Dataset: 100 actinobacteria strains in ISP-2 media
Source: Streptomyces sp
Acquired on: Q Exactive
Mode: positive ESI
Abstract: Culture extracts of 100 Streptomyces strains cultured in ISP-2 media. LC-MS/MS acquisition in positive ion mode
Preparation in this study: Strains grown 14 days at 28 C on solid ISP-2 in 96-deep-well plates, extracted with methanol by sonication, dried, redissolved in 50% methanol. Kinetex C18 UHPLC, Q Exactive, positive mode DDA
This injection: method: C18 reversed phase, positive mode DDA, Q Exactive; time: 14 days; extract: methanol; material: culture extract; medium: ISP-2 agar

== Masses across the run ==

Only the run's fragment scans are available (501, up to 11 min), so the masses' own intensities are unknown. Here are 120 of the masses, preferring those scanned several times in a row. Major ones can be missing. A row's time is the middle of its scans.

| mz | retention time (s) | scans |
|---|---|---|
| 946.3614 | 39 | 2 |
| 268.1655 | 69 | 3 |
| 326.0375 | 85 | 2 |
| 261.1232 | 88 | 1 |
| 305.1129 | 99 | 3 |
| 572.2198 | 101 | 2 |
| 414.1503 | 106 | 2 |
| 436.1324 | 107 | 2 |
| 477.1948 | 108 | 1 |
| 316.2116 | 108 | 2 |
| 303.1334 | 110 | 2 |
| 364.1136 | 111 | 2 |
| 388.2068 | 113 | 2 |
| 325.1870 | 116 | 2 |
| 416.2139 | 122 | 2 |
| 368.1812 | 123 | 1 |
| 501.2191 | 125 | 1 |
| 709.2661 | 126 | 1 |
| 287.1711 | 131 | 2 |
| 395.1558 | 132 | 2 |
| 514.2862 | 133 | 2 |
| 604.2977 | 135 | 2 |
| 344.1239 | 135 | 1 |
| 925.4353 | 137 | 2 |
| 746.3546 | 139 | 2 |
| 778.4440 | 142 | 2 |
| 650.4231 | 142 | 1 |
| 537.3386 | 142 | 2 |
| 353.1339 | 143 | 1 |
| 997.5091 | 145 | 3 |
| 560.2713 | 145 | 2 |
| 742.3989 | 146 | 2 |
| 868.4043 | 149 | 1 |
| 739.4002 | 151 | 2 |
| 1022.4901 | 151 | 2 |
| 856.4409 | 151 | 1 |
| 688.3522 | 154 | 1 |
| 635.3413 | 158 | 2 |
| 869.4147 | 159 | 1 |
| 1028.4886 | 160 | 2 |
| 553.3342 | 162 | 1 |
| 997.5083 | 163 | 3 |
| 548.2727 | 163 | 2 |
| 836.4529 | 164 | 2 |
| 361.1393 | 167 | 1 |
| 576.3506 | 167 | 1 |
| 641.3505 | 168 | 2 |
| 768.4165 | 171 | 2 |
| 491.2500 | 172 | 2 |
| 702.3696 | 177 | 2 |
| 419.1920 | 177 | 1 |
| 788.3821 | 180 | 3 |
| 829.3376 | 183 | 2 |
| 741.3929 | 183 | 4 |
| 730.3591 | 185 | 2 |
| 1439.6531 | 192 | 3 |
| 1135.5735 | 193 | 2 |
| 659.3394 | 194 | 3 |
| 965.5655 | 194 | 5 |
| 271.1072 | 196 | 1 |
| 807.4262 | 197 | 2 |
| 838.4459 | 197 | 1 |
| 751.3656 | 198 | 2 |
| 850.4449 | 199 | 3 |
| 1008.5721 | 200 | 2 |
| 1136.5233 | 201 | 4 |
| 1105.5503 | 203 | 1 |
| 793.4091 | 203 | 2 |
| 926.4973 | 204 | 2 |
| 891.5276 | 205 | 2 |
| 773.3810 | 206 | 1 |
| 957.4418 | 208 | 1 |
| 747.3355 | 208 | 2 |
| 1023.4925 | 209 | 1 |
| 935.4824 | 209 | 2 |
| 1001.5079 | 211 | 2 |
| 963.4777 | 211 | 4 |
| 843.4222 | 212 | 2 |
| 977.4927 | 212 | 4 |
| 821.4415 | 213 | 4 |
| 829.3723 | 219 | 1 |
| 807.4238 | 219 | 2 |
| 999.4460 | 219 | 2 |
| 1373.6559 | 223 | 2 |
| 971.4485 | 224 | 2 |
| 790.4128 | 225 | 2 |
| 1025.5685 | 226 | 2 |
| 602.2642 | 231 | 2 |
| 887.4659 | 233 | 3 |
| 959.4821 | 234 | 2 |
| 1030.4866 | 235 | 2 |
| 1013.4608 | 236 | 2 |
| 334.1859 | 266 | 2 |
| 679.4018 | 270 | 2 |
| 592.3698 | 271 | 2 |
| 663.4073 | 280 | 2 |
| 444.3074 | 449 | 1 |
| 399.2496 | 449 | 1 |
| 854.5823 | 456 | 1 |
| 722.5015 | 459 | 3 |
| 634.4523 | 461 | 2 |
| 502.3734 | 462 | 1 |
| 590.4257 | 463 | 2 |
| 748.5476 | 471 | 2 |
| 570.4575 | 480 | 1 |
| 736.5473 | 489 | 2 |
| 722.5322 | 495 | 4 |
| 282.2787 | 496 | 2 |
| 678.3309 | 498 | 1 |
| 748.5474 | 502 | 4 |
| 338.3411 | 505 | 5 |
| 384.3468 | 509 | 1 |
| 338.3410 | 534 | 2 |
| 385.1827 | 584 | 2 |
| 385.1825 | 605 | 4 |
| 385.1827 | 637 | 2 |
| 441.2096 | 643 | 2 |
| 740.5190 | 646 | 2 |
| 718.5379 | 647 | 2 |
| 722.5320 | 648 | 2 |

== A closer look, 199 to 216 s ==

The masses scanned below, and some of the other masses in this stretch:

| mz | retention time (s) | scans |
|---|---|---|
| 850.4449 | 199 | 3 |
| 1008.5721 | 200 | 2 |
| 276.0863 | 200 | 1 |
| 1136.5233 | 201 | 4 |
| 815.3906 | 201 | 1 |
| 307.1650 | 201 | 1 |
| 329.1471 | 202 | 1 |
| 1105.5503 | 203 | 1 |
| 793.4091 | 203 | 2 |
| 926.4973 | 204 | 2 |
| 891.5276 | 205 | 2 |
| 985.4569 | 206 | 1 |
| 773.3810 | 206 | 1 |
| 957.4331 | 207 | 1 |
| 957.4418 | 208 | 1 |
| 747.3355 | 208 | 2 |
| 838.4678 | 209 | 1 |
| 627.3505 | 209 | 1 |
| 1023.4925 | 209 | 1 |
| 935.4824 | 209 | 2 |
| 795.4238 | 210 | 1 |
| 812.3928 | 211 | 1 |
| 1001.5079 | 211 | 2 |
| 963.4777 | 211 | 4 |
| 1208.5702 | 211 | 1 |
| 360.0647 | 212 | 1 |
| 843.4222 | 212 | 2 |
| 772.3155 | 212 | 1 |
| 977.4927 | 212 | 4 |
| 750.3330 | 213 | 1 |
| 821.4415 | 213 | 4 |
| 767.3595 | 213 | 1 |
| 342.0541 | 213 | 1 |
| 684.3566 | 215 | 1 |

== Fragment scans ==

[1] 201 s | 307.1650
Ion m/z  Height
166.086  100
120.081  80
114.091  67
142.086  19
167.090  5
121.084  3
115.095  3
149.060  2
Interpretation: Tentatively Acetyl-valyl-phenylalanine, CC(=O)NC(C(=O)NC(Cc1ccccc1)C(=O)O)C(C)C or a related isomer (C16H22N2O4, [M+H]+). (p = 0.53). Likely class: Carboxylic acids and derivatives.
Assigned peaks: m/z 166.086 C9H12NO2+; m/z 142.086 C7H12NO2+; m/z 120.081 C8H10N+; m/z 114.091 C6H12NO+

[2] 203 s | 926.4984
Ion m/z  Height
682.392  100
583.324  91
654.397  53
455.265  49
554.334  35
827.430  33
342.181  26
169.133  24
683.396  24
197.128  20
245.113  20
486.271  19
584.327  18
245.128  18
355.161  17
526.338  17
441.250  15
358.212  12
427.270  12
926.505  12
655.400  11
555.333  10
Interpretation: Tentatively CCC(C)C(NC(=O)C(Cc1ccccc1)NC(=O)C1CCCN1C(=O)C1CCCN1C(=O)C(N)C(C)C)C(=O)NC(CCC(N)=O)C(=O)N1CCCC1C(=O)NC(CCC(=O)O)C(=O)O or a related isomer (C45H67N9O12, [M+H]+). (p = 0.51).
Assigned peaks: m/z 926.505 C45H68N9O12+ (precursor); m/z 827.430 C40H59N8O11+; m/z 358.212 C20H28N3O3+; m/z 342.181 C19H24N3O3+; m/z 245.128 C14H17N2O2+; m/z 245.113 C10H17N2O5+; m/z 197.128 C10H17N2O2+; m/z 169.133 C9H17N2O+

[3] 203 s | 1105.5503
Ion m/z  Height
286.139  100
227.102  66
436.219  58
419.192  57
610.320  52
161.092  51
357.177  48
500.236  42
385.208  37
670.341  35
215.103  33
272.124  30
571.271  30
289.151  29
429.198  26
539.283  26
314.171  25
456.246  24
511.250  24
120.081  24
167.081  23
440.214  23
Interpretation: Small ions: 161.092 C6H13N2O3+, 120.081 C8H10N+. Commonly read as 120.081 (phenylalanine immonium), though other structures fit.

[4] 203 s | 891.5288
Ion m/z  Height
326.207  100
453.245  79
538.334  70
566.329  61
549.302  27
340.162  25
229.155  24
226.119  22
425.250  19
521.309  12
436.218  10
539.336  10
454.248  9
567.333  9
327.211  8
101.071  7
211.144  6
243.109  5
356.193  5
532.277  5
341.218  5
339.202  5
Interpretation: Tentatively CCC(C)C(NC(=O)C(CC(N)=O)NC(=O)C(CCC(N)=O)NC(=O)C1CCCN1C(=O)C(N)CC(C)C)C(=O)N1CCCC1C(=O)N1CCCC1C(=O)NC(CC(C)C)C(=O)O or a related isomer (C42H70N10O11, [M+H]+). (p = 0.51).
Assigned peaks: m/z 229.155 C11H21N2O3+; m/z 226.119 C10H16N3O3+; m/z 211.144 C11H19N2O2+; m/z 101.071 C4H9N2O+
Structure candidates for C42H70N10O11 [M+H]+, most likely first: CCC(C)C(NC(=O)C(CC(N)=O)NC(=O)C(CCC(N)=O)NC(=O)C1CCCN1C(=O)C(N)CC(C)C)C(=O)N1CCCC1C(=O)N1CCCC1C(=O)NC(CC(C)C)C(=O)O: 0.13; other: 0.87

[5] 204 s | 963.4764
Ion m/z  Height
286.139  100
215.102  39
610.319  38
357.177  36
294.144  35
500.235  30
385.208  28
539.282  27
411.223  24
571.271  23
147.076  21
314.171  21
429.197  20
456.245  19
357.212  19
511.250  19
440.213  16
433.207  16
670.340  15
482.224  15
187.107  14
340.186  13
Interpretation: Small ions: 147.076 C5H11N2O3+.

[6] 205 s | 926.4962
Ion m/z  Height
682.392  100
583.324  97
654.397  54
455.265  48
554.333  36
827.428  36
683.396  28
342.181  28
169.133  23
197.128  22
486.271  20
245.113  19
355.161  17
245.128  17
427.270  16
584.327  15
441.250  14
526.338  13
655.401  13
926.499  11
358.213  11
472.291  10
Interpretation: Tentatively CCC(C)C(NC(=O)C(Cc1ccccc1)NC(=O)C1CCCN1C(=O)C1CCCN1C(=O)C(N)C(C)C)C(=O)NC(CCC(N)=O)C(=O)N1CCCC1C(=O)NC(CCC(=O)O)C(=O)O or a related isomer (C45H67N9O12, [M+H]+). (p = 0.51).
Assigned peaks: m/z 926.499 C45H68N9O12+ (precursor); m/z 827.428 C40H59N8O11+; m/z 358.213 C20H28N3O3+; m/z 342.181 C19H24N3O3+; m/z 245.128 C14H17N2O2+; m/z 245.113 C10H17N2O5+; m/z 197.128 C10H17N2O2+; m/z 169.133 C9H17N2O+

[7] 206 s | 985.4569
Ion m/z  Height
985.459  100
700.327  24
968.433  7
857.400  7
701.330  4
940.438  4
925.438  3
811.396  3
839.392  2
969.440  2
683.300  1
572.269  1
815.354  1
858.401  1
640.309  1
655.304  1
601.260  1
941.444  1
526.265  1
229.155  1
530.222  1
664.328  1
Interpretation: Mass differences fit NH3 to 968.433, CH3NO to 940.438, C2H4O2 to 925.438.

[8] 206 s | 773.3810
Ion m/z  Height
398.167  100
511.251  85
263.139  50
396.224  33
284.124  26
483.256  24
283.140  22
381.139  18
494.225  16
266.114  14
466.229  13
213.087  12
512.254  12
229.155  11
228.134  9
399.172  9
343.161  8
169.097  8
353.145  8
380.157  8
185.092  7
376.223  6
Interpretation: Ion C36H53N8O11+, likely [M+H]+ of C36H52N8O11; structure open. (p = 0.88).
Assigned peaks: m/z 494.225 C22H32N5O8+; m/z 263.139 C14H19N2O3+; m/z 229.155 C11H21N2O3+; m/z 228.134 C10H18N3O3+; m/z 213.087 C9H13N2O4+; m/z 185.092 C8H13N2O3+; m/z 169.097 C8H13N2O2+

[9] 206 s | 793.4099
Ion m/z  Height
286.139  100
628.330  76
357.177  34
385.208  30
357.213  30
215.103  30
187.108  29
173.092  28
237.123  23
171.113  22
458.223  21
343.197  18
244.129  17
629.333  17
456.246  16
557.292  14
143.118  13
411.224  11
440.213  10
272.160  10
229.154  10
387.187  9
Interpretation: Small ions: 173.092 C7H13N2O3+.

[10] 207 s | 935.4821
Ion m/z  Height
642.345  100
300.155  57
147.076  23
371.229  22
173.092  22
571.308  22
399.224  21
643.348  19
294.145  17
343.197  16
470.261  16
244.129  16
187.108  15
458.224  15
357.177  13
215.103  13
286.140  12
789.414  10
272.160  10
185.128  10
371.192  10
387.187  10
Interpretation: Small ions: 173.092 C7H13N2O3+, 147.076 C5H11N2O3+.

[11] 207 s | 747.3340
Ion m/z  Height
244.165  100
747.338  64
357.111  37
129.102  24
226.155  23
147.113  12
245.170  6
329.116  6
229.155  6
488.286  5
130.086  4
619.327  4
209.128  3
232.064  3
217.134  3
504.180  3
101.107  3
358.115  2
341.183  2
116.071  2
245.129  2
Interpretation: Tentative composition C30H51N8O12S+. The call may need more than this one scan. (p = 0.62).
Assigned peaks: m/z 747.338 C30H51N8O12S+ (precursor); m/z 244.165 C11H22N3O3+; m/z 229.155 C11H21N2O3+; m/z 226.155 C11H20N3O2+; m/z 147.113 C6H15N2O2+; m/z 129.102 C6H13N2O+

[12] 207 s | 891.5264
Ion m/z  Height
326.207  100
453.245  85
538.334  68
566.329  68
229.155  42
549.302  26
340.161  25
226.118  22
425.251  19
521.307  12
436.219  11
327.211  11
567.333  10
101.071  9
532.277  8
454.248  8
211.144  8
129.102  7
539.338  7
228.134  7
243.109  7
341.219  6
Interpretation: Tentatively CCC(C)C(NC(=O)C(CC(N)=O)NC(=O)C(CCC(N)=O)NC(=O)C1CCCN1C(=O)C(N)CC(C)C)C(=O)N1CCCC1C(=O)N1CCCC1C(=O)NC(CC(C)C)C(=O)O or a related isomer (C42H70N10O11, [M+H]+). (p = 0.51).
Assigned peaks: m/z 229.155 C11H21N2O3+; m/z 228.134 C10H18N3O3+; m/z 226.118 C10H16N3O3+; m/z 211.144 C11H19N2O2+; m/z 129.102 C6H13N2O+; m/z 101.071 C4H9N2O+
Structure candidates for C42H70N10O11 [M+H]+, most likely first: CCC(C)C(NC(=O)C(CC(N)=O)NC(=O)C(CCC(N)=O)NC(=O)C1CCCN1C(=O)C(N)CC(C)C)C(=O)N1CCCC1C(=O)N1CCCC1C(=O)NC(CC(C)C)C(=O)O: 0.13; other: 0.87

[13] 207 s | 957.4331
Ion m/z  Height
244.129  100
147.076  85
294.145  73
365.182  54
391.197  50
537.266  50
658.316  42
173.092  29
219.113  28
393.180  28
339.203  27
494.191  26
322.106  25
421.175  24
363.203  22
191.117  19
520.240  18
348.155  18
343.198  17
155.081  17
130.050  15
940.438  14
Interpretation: Small ions: 173.092 C7H13N2O3+, 147.076 C5H11N2O3+, 130.050 C5H8NO3+.

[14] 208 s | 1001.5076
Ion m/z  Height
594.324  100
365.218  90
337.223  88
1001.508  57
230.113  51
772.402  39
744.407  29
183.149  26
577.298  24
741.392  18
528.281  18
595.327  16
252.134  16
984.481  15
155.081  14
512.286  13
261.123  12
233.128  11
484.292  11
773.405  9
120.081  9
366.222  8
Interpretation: Tentatively CCC(C)C(NC(=O)C1CCCN1C(=O)CNC(=O)C1CCCN1C(=O)C(Cc1ccccc1)NC(=O)C1CCCN1C(=O)C(N)Cc1ccc(O)cc1)C(=O)N1CCCC1C(=O)NC(CC(N)=O)C(=O)O or a related isomer (C50H68N10O12, [M+H]+). (p = 0.51). Likely class: Carboxylic acids and derivatives.
Assigned peaks: m/z 1001.508 C50H69N10O12+ (precursor); m/z 984.481 C50H66N9O12+; m/z 261.123 C14H17N2O3+; m/z 252.134 C12H18N3O3+; m/z 233.128 C13H17N2O2+; m/z 230.113 C9H16N3O4+; m/z 183.149 C10H19N2O+; m/z 155.081 C7H11N2O2+; m/z 120.081 C8H10N+
Structure candidates for C50H68N10O12 [M+H]+, most likely first: CCC(C)C(NC(=O)C1CCCN1C(=O)CNC(=O)C1CCCN1C(=O)C(Cc1ccccc1)NC(=O)C1CCCN1C(=O)C(N)Cc1ccc(O)cc1)C(=O)N1CCCC1C(=O)NC(CC(N)=O)C(=O)O: 0.38; other: 0.62

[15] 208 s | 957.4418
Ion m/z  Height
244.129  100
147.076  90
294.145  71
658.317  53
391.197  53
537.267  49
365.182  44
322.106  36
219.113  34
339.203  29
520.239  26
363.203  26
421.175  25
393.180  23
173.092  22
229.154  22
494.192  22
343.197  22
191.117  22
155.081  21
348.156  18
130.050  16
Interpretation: Small ions: 173.092 C7H13N2O3+, 147.076 C5H11N2O3+, 130.050 C5H8NO3+.

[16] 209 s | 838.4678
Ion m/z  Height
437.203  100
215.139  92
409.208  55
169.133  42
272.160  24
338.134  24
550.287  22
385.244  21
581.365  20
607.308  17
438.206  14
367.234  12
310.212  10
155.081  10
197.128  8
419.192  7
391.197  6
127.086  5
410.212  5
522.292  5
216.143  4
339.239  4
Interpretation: Tentative composition C38H64N9O12+. This ion alone may not settle the call. (p = 0.79).
Assigned peaks: m/z 310.212 C16H28N3O3+; m/z 272.160 C12H22N3O4+; m/z 215.139 C10H19N2O3+; m/z 197.128 C10H17N2O2+; m/z 169.133 C9H17N2O+; m/z 155.081 C7H11N2O2+; m/z 127.086 C6H11N2O+

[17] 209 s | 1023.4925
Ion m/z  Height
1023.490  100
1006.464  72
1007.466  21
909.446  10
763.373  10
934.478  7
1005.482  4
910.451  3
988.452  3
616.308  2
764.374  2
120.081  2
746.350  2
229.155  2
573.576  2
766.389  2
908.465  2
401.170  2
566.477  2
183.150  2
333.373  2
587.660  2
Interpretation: Elutes with scan 14, and together they fit one molecule, C50H68N10O12, as [M+H]+ there and [M+Na]+ here. The ion is then C50H68N10NaO12+.
Assigned peaks: m/z 1023.490 C50H68N10NaO12+ (precursor); m/z 1006.464 C50H65N9NaO12+; m/z 1005.482 C50H66N10NaO11+

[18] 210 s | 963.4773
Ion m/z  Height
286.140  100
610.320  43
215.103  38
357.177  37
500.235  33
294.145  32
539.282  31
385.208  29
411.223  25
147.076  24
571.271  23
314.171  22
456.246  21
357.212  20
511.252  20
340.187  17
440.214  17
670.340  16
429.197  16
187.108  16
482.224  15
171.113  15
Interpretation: Small ions: 147.076 C5H11N2O3+.

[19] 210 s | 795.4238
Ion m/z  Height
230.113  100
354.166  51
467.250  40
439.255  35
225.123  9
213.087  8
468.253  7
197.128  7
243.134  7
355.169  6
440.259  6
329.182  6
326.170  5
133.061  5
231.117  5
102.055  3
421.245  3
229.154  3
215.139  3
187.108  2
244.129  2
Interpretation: Ion C36H59N8O12+, likely [M+H]+ of C36H58N8O12; structure open. (p = 0.78).
Assigned peaks: m/z 326.170 C15H24N3O5+; m/z 243.134 C11H19N2O4+; m/z 230.113 C9H16N3O4+; m/z 225.123 C11H17N2O3+; m/z 213.087 C9H13N2O4+; m/z 197.128 C10H17N2O2+; m/z 133.061 C4H9N2O3+
Structure candidates for C36H58N8O12 [M+H]+, most likely first: CCC(C)C(NC(=O)C(CCC(=O)O)NC(=O)C(CC(C)C)NC(=O)C1CCC(=O)N1)C(=O)NC(C(=O)N1CCCC1C(=O)NC(CC(N)=O)C(=O)O)C(C)C (in silico): 0.08; CCC(C)C(NC(=O)C1CCC(=O)N1)C(=O)NC(CCC(=O)O)C(=O)NC(C(=O)NC(C(=O)N1CCCC1C(=O)NC(CC(N)=O)C(=O)O)C(C)C)C(C)CC (in silico): 0.03; other: 0.89

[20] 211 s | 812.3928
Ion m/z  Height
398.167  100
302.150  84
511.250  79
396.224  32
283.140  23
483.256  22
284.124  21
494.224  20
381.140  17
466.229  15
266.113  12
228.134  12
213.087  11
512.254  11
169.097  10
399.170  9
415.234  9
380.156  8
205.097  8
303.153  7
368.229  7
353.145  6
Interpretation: Ion C38H54N9O11+, likely [M+H]+ of C38H53N9O11; structure open. (p = 0.78).
Assigned peaks: m/z 302.150 C16H20N3O3+; m/z 266.113 C12H16N3O4+; m/z 228.134 C10H18N3O3+; m/z 213.087 C9H13N2O4+; m/z 205.097 C11H13N2O2+; m/z 169.097 C8H13N2O2+

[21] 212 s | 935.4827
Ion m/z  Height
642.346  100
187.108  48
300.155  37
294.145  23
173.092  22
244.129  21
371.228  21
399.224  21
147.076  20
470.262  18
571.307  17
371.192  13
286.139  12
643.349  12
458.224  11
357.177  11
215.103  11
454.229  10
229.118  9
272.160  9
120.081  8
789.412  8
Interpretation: Small ions: 173.092 C7H13N2O3+, 147.076 C5H11N2O3+, 120.081 C8H10N+.

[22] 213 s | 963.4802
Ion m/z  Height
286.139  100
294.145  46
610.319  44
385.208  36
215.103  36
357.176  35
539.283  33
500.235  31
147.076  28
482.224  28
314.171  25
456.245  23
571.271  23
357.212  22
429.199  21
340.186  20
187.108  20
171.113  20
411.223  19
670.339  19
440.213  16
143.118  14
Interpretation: Small ions: 147.076 C5H11N2O3+, 143.118 C7H15N2O+.

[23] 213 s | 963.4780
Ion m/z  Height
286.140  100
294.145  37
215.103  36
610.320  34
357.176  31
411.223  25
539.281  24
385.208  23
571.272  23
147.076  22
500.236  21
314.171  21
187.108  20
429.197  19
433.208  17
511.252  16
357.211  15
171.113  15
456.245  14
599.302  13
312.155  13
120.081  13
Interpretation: Small ions: 147.076 C5H11N2O3+, 120.081 C8H10N+.

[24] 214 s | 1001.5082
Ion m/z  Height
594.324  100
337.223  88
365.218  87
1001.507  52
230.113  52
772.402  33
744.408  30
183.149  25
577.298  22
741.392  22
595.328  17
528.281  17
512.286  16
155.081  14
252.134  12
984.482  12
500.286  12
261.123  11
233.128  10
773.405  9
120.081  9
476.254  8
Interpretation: Tentatively CCC(C)C(NC(=O)C1CCCN1C(=O)CNC(=O)C1CCCN1C(=O)C(Cc1ccccc1)NC(=O)C1CCCN1C(=O)C(N)Cc1ccc(O)cc1)C(=O)N1CCCC1C(=O)NC(CC(N)=O)C(=O)O or a related isomer (C50H68N10O12, [M+H]+). (p = 0.51). Likely class: Carboxylic acids and derivatives.
Assigned peaks: m/z 1001.507 C50H69N10O12+ (precursor); m/z 984.482 C50H66N9O12+; m/z 261.123 C14H17N2O3+; m/z 252.134 C12H18N3O3+; m/z 233.128 C13H17N2O2+; m/z 230.113 C9H16N3O4+; m/z 183.149 C10H19N2O+; m/z 155.081 C7H11N2O2+; m/z 120.081 C8H10N+
Structure candidates for C50H68N10O12 [M+H]+, most likely first: CCC(C)C(NC(=O)C1CCCN1C(=O)CNC(=O)C1CCCN1C(=O)C(Cc1ccccc1)NC(=O)C1CCCN1C(=O)C(N)Cc1ccc(O)cc1)C(=O)N1CCCC1C(=O)NC(CC(N)=O)C(=O)O: 0.38; other: 0.62

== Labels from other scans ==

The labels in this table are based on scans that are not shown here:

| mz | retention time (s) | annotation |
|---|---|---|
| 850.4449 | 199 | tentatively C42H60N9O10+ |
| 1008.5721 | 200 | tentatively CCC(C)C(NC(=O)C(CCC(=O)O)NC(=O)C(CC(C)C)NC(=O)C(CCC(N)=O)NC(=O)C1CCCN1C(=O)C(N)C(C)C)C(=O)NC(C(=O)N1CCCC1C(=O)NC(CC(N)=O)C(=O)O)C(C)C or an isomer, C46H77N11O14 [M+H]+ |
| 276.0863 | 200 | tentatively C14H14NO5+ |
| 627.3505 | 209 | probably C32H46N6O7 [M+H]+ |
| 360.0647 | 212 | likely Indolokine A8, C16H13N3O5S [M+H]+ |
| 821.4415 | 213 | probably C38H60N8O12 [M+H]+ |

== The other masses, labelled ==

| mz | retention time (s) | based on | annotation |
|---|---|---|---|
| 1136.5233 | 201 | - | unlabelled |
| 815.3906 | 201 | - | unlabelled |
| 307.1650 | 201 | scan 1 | tentatively Acetyl-valyl-phenylalanine or an isomer, C16H22N2O4 [M+H]+ |
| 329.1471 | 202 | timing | probably [M+Na]+ of the molecule that gives 307.1650 (tentatively Acetyl-valyl-phenylalanine or an isomer) |
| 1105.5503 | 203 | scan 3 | unlabelled |
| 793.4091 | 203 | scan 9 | unlabelled |
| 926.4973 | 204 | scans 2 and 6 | tentatively CCC(C)C(NC(=O)C(Cc1ccccc1)NC(=O)C1CCCN1C(=O)C1CCCN1C(=O)C(N)C(C)C)C(=O)NC(CCC(N)=O)C(=O)N1CCCC1C(=O)NC(CCC(=O)O)C(=O)O or an isomer, C45H67N9O12 [M+H]+ |
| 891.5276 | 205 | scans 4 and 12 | tentatively CCC(C)C(NC(=O)C(CC(N)=O)NC(=O)C(CCC(N)=O)NC(=O)C1CCCN1C(=O)C(N)CC(C)C)C(=O)N1CCCC1C(=O)N1CCCC1C(=O)NC(CC(C)C)C(=O)O or an isomer, C42H70N10O11 [M+H]+ |
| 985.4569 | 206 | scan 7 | unlabelled |
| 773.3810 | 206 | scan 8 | probably C36H52N8O11 [M+H]+ |
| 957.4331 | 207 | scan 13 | unlabelled |
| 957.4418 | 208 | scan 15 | unlabelled |
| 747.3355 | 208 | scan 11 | tentatively C30H51N8O12S+ |
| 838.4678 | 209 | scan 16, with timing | probably [M+NH4]+ of the molecule that gives 821.4415 (C38H60N8O12) |
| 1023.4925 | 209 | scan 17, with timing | probably [M+Na]+ of the molecule that gives 1001.5079 (C50H68N10O12) |
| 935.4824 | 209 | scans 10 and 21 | unlabelled |
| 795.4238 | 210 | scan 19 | probably C36H58N8O12 [M+H]+ |
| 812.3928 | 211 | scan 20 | probably C38H53N9O11 [M+H]+ |
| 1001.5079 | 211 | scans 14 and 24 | tentatively CCC(C)C(NC(=O)C1CCCN1C(=O)CNC(=O)C1CCCN1C(=O)C(Cc1ccccc1)NC(=O)C1CCCN1C(=O)C(N)Cc1ccc(O)cc1)C(=O)N1CCCC1C(=O)NC(CC(N)=O)C(=O)O or an isomer, C50H68N10O12 [M+H]+ |
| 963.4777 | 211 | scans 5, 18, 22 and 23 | unlabelled |
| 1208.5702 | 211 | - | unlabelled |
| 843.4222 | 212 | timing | probably [M+Na]+ of the molecule that gives 821.4415 (C38H60N8O12) |
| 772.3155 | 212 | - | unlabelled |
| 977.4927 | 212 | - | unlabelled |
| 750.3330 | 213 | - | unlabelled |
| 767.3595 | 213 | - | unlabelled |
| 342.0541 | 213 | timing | probably [M+H-H2O]+ of the molecule that gives 360.0647 (likely Indolokine A8) |
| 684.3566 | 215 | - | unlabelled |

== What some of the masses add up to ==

- At 201 s, 2 masses probably come from one molecule, tentatively Acetyl-valyl-phenylalanine or an isomer (C16H22N2O4): 307.1650 [M+H]+ and 329.1471 [M+Na]+.
- At 211 s, 2 masses probably come from one molecule, tentatively CCC(C)C(NC(=O)C1CCCN1C(=O)CNC(=O)C1CCCN1C(=O)C(Cc1ccccc1)NC(=O)C1CCCN1C(=O)C(N)Cc1ccc(O)cc1)C(=O)N1CCCC1C(=O)NC(CC(N)=O)C(=O)O or an isomer (C50H68N10O12): 1001.5079 [M+H]+ and 1023.4925 [M+Na]+.
- At 212 s, 2 masses probably come from one molecule, likely Indolokine A8 (C16H13N3O5S): 360.0647 [M+H]+ and 342.0541 [M+H-H2O]+.
- At 213 s, 3 masses probably come from one molecule, C38H60N8O12: 821.4415 [M+H]+, 843.4222 [M+Na]+ and 838.4678 [M+NH4]+.